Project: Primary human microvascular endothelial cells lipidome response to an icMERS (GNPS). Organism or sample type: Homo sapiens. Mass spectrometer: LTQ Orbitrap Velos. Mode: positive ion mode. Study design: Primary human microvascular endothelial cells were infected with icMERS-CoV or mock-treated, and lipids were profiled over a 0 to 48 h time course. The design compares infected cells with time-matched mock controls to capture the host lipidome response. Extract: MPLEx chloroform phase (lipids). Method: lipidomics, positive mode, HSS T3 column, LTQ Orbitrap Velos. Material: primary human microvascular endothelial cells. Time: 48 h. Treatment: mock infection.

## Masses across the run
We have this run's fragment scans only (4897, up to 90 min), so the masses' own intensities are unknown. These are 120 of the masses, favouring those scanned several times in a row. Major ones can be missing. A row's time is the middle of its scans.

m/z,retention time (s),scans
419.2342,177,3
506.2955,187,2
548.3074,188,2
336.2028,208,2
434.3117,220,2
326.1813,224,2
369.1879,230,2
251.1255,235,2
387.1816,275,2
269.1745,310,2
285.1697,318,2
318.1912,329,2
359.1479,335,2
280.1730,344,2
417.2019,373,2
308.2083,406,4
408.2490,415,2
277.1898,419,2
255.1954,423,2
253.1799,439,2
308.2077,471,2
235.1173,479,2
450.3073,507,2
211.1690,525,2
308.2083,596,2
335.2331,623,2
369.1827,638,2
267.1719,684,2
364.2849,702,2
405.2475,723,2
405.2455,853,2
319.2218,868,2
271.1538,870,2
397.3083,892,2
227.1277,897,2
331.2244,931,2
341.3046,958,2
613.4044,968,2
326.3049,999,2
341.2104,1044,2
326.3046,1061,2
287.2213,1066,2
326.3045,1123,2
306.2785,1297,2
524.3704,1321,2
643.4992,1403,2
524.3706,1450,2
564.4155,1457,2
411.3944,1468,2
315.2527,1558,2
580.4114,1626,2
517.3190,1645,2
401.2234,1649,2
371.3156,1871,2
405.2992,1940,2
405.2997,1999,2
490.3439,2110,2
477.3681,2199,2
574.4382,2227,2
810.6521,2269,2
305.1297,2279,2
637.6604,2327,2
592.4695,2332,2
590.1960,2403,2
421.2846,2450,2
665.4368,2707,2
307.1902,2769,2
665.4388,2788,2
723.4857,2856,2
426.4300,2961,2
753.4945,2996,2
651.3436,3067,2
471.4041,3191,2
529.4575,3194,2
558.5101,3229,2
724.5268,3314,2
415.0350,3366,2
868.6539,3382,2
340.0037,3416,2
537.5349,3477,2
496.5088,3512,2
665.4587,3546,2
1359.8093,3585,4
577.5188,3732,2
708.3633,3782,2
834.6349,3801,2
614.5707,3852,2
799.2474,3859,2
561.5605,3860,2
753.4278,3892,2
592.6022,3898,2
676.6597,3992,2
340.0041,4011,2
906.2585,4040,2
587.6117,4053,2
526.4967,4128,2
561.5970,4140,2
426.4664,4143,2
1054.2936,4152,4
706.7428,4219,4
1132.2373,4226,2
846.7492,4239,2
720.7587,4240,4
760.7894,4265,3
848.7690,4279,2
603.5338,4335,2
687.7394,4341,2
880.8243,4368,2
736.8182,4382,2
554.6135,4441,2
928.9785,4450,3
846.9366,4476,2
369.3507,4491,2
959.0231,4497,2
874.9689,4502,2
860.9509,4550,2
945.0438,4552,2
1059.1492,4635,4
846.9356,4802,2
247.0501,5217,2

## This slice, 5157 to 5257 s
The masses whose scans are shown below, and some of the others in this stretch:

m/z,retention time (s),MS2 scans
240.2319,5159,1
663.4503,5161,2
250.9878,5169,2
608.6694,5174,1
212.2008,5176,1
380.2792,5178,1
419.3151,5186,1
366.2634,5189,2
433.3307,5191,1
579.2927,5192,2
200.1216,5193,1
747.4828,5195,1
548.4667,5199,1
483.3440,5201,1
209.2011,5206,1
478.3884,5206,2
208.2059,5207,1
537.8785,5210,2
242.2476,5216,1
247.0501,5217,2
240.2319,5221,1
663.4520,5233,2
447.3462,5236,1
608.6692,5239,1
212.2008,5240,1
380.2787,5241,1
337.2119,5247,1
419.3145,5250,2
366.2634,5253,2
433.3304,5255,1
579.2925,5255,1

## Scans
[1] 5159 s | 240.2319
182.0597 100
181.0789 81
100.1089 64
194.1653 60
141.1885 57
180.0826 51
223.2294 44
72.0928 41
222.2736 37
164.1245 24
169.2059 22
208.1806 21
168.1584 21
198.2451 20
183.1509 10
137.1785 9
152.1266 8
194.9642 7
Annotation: Best ion formula, uncertain: C15H30NO+. Some main peaks are unassigned, so the spectrum may be mixed.

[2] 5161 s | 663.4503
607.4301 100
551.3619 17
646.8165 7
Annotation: [M+H]+ of C42H63O4P, probably Tris(2,4-di-tert-butylphenyl)phosphate, CC(C)(C)c1ccc(OP(=O)(Oc2ccc(C(C)(C)C)cc2C(C)(C)C)Oc2ccc(C(C)(C)C)cc2C(C)(C)C)c(C(C)(C)C)c1. A better scan would help confirm this.
Assigned peaks: 607.4301 = C39H60O3P+ (C3H4O lost); 551.3619 = C35H52O3P+
Candidates for C42H63O4P [M+H]+, with the chance of each: Tris(2,4-di-tert-butylphenyl)phosphate, CC(C)(C)c1ccc(OP(=O)(Oc2ccc(C(C)(C)C)cc2C(C)(C)C)Oc2ccc(C(C)(C)C)cc2C(C)(C)C)c(C(C)(C)C)c1, p=74%; tris(3,5-ditert-butylphenyl) phosphate, CC(C)(C)c1cc(OP(=O)(Oc2cc(C(C)(C)C)cc(C(C)(C)C)c2)Oc2cc(C(C)(C)C)cc(C(C)(C)C)c2)cc(C(C)(C)C)c1, p=4%; other, p=22%

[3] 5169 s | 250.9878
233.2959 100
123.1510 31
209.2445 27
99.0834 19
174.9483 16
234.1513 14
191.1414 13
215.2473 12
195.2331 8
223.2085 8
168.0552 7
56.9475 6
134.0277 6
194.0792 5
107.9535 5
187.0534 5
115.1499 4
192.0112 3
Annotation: Likely inorganic or metal-containing ion. A better scan would help confirm this.

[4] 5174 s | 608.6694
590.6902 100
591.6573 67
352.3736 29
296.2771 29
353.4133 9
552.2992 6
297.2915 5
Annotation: Best ion formula, uncertain: C41H86NO+.

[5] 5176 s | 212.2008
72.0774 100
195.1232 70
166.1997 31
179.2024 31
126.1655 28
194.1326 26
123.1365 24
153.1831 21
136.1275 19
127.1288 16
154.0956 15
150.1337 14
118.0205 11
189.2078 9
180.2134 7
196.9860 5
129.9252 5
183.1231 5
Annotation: Best ion formula, uncertain: C13H26NO+. Some main peaks are unassigned, so the spectrum may be mixed.

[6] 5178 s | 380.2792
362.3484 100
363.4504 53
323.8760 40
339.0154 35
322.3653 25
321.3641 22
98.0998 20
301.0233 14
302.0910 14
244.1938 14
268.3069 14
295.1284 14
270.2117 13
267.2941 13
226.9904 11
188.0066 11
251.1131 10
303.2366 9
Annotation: Best ion formula, uncertain: C22H38NO4+. Some main peaks are unassigned, so the spectrum may be mixed.

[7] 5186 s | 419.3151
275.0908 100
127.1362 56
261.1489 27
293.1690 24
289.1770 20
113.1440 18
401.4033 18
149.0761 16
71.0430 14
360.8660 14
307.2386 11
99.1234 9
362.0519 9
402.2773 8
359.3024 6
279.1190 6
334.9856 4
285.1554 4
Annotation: Best ion formula, uncertain: C26H43O4+. A better scan would help confirm this. Some main peaks are unassigned, so the spectrum may be mixed.

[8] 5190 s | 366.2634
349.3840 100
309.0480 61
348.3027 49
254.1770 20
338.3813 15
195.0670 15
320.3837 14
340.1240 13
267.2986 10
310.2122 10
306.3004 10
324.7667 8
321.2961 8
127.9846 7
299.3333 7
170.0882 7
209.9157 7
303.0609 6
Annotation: The ion is C21H36NO4+. A better scan would help confirm this. Some main peaks are unassigned, so the spectrum may be mixed.

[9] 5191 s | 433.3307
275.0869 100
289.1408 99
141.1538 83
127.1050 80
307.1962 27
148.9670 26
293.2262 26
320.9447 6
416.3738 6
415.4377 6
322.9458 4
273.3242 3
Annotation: Best ion formula, uncertain: C27H45O4+. A better scan would help confirm this. Some main peaks are unassigned, so the spectrum may be mixed.

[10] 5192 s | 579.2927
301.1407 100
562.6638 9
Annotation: Best ion formula, uncertain: C32H44NaO8+.
Assigned peaks: 301.1407 = C16H22NaO4+

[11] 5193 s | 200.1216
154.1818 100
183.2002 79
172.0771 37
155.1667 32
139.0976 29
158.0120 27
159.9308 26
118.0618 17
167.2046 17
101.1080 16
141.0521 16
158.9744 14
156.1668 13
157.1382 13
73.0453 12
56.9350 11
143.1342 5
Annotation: Low-mass fragments fit 101.1080 C5H13N2+.

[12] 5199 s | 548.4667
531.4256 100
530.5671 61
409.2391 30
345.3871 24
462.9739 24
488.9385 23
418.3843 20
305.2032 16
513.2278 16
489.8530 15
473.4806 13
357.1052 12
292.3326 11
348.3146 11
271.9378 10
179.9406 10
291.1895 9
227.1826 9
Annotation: Best ion formula, uncertain: C34H62NO4+.

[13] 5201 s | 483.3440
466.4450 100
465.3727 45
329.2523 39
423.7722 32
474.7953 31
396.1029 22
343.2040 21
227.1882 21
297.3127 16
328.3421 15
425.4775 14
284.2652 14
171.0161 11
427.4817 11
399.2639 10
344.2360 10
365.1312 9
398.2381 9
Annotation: Best ion formula, uncertain: C29H48NaO4+. A better scan would help confirm this.

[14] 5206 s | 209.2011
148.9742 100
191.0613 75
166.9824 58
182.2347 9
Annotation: Likely siloxane background ion. A better scan would help confirm this.

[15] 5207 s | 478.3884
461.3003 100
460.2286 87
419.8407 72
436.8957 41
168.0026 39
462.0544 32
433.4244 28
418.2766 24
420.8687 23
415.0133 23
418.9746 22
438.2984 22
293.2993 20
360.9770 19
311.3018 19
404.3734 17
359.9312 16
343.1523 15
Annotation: Best ion formula, uncertain: C29H52NO4+. A better scan would help confirm this. Some main peaks are unassigned, so the spectrum may be mixed.

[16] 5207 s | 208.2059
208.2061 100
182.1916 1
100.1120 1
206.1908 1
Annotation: The ion is C14H26N+.

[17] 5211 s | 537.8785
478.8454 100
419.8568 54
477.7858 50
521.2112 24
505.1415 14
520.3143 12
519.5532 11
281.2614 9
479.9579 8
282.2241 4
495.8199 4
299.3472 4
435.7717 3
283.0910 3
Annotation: Likely inorganic or metal-containing ion. A better scan would help confirm this.

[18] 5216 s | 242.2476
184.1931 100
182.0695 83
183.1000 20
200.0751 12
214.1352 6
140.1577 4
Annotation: Best ion formula, uncertain: C15H32NO+. A better scan would help confirm this. Some main peaks are unassigned, so the spectrum may be mixed.

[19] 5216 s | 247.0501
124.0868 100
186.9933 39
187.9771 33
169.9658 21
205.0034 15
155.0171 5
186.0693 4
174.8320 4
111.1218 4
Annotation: Precursor loses C3H6 to 205.0034, C3H9N to 187.9771. Low-mass fragments fit 124.0868 C6H10N3+.

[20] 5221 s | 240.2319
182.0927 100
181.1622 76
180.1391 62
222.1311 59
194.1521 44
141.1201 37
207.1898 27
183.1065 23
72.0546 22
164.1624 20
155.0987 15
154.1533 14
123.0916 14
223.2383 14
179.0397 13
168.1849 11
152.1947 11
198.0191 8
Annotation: Best ion formula, uncertain: C15H30NO+. Some main peaks are unassigned, so the spectrum may be mixed.

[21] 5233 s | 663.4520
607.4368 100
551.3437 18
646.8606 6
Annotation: The ion is C42H64O4P+. A better scan would help confirm this. Some main peaks are unassigned, so the spectrum may be mixed.

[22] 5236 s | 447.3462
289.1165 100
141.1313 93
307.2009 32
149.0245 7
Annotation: Ion C28H47O4+, likely [M+H]+ of C28H46O4; structure open. Some main peaks are unassigned, so the spectrum may be mixed.

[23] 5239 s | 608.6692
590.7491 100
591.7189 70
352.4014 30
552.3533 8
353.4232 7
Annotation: Best ion formula, uncertain: C41H86NO+.

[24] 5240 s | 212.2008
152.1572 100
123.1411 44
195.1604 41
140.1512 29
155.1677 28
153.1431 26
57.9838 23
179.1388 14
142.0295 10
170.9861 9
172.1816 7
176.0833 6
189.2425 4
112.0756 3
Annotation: Best ion formula, uncertain: C13H26NO+.

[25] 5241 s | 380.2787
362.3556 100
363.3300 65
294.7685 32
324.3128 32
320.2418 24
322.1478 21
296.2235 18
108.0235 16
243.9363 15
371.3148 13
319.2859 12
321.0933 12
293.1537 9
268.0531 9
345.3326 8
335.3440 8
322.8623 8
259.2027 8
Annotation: Best ion formula, uncertain: C22H38NO4+. A better scan would help confirm this. Some main peaks are unassigned, so the spectrum may be mixed.

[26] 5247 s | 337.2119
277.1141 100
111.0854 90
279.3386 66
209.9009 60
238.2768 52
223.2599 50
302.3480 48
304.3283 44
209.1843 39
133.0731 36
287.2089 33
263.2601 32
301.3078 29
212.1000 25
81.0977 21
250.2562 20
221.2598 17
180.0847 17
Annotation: Best ion formula, uncertain: C18H29N2O4+. A better scan would help confirm this. Some main peaks are unassigned, so the spectrum may be mixed.

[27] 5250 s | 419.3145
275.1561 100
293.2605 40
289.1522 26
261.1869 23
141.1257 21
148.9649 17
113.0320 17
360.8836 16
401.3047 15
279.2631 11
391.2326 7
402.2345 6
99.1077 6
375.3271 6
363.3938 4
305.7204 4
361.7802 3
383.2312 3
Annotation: Best ion formula, uncertain: C26H43O4+. A better scan would help confirm this. Some main peaks are unassigned, so the spectrum may be mixed.

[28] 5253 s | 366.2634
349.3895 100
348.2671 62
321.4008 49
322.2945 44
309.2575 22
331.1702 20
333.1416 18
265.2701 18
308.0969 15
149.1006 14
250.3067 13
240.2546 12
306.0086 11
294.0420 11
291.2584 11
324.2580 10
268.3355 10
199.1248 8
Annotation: Best ion formula, uncertain: C21H36NO4+. Some main peaks are unassigned, so the spectrum may be mixed.

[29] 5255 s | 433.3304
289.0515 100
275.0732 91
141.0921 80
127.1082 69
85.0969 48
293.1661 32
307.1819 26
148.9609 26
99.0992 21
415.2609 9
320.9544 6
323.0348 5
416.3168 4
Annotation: Best ion formula, uncertain: C27H45O4+. A better scan would help confirm this. Some main peaks are unassigned, so the spectrum may be mixed.

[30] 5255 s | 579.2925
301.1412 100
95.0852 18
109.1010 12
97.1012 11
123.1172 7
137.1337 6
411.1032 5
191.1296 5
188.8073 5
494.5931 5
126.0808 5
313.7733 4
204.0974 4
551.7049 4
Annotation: Best ion formula, uncertain: C32H44NaO8+.
Assigned peaks: 411.1032 = C20H20NaO8+; 301.1412 = C16H22NaO4+; 123.1172 = C9H15+; 109.1010 = C8H13+; 97.1012 = C7H13+; 95.0852 = C7H11+

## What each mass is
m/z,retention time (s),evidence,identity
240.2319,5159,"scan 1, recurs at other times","tentatively C15H30NO+ (the spectrum may be mixed) (perhaps background, or a peak's tail)"
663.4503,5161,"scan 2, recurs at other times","likely Tris(2,4-di-tert-butylphenyl)phosphate, C42H63O4P [M+H]+, usually a lab contaminant (perhaps background, or a peak's tail)"
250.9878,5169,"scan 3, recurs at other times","probably an inorganic or metal-containing ion (perhaps background, or a peak's tail)"
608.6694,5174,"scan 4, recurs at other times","tentatively C41H86NO+ (perhaps background, or a peak's tail)"
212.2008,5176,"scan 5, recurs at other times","tentatively C13H26NO+ (the spectrum may be mixed) (perhaps background, or a peak's tail)"
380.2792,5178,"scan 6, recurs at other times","tentatively C22H38NO4+ (the spectrum may be mixed) (perhaps background, or a peak's tail)"
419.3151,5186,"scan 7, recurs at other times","tentatively C26H43O4+ (the spectrum may be mixed) (perhaps background, or a peak's tail)"
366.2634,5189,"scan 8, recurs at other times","probably C21H36NO4+ (the spectrum may be mixed) (perhaps background, or a peak's tail)"
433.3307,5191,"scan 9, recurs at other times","tentatively C27H45O4+ (the spectrum may be mixed) (perhaps background, or a peak's tail)"
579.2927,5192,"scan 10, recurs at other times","tentatively C32H44NaO8+ (perhaps background, or a peak's tail)"
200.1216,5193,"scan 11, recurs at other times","unassigned (perhaps background, or a peak's tail)"
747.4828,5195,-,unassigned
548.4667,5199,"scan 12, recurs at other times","tentatively C34H62NO4+ (perhaps background, or a peak's tail)"
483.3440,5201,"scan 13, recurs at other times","tentatively C29H48NaO4+ (perhaps background, or a peak's tail)"
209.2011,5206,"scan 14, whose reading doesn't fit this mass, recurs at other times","unassigned (perhaps background, or a peak's tail)"
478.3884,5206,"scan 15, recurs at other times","tentatively C29H52NO4+ (the spectrum may be mixed) (perhaps background, or a peak's tail)"
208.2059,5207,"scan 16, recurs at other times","probably C14H26N+ (perhaps background, or a peak's tail)"
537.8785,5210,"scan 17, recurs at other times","probably an inorganic or metal-containing ion (perhaps background, or a peak's tail)"
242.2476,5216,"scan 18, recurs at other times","tentatively C15H32NO+ (the spectrum may be mixed) (perhaps background, or a peak's tail)"
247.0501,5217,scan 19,unassigned
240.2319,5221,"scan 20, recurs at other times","tentatively C15H30NO+ (the spectrum may be mixed) (perhaps background, or a peak's tail)"
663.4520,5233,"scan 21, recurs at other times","probably C42H64O4P+ (the spectrum may be mixed) (perhaps background, or a peak's tail)"
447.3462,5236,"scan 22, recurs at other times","probably C28H46O4 [M+H]+ (the spectrum may be mixed) (perhaps background, or a peak's tail)"
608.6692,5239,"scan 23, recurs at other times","tentatively C41H86NO+ (perhaps background, or a peak's tail)"
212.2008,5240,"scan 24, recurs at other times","tentatively C13H26NO+ (perhaps background, or a peak's tail)"
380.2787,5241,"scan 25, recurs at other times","tentatively C22H38NO4+ (the spectrum may be mixed) (perhaps background, or a peak's tail)"
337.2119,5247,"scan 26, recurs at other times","tentatively C18H29N2O4+ (the spectrum may be mixed) (perhaps background, or a peak's tail)"
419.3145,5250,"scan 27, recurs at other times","tentatively C26H43O4+ (the spectrum may be mixed) (perhaps background, or a peak's tail)"
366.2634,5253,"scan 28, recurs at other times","tentatively C21H36NO4+ (the spectrum may be mixed) (perhaps background, or a peak's tail)"
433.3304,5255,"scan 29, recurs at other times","tentatively C27H45O4+ (the spectrum may be mixed) (perhaps background, or a peak's tail)"
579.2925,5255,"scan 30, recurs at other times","tentatively C32H44NaO8+ (perhaps background, or a peak's tail)"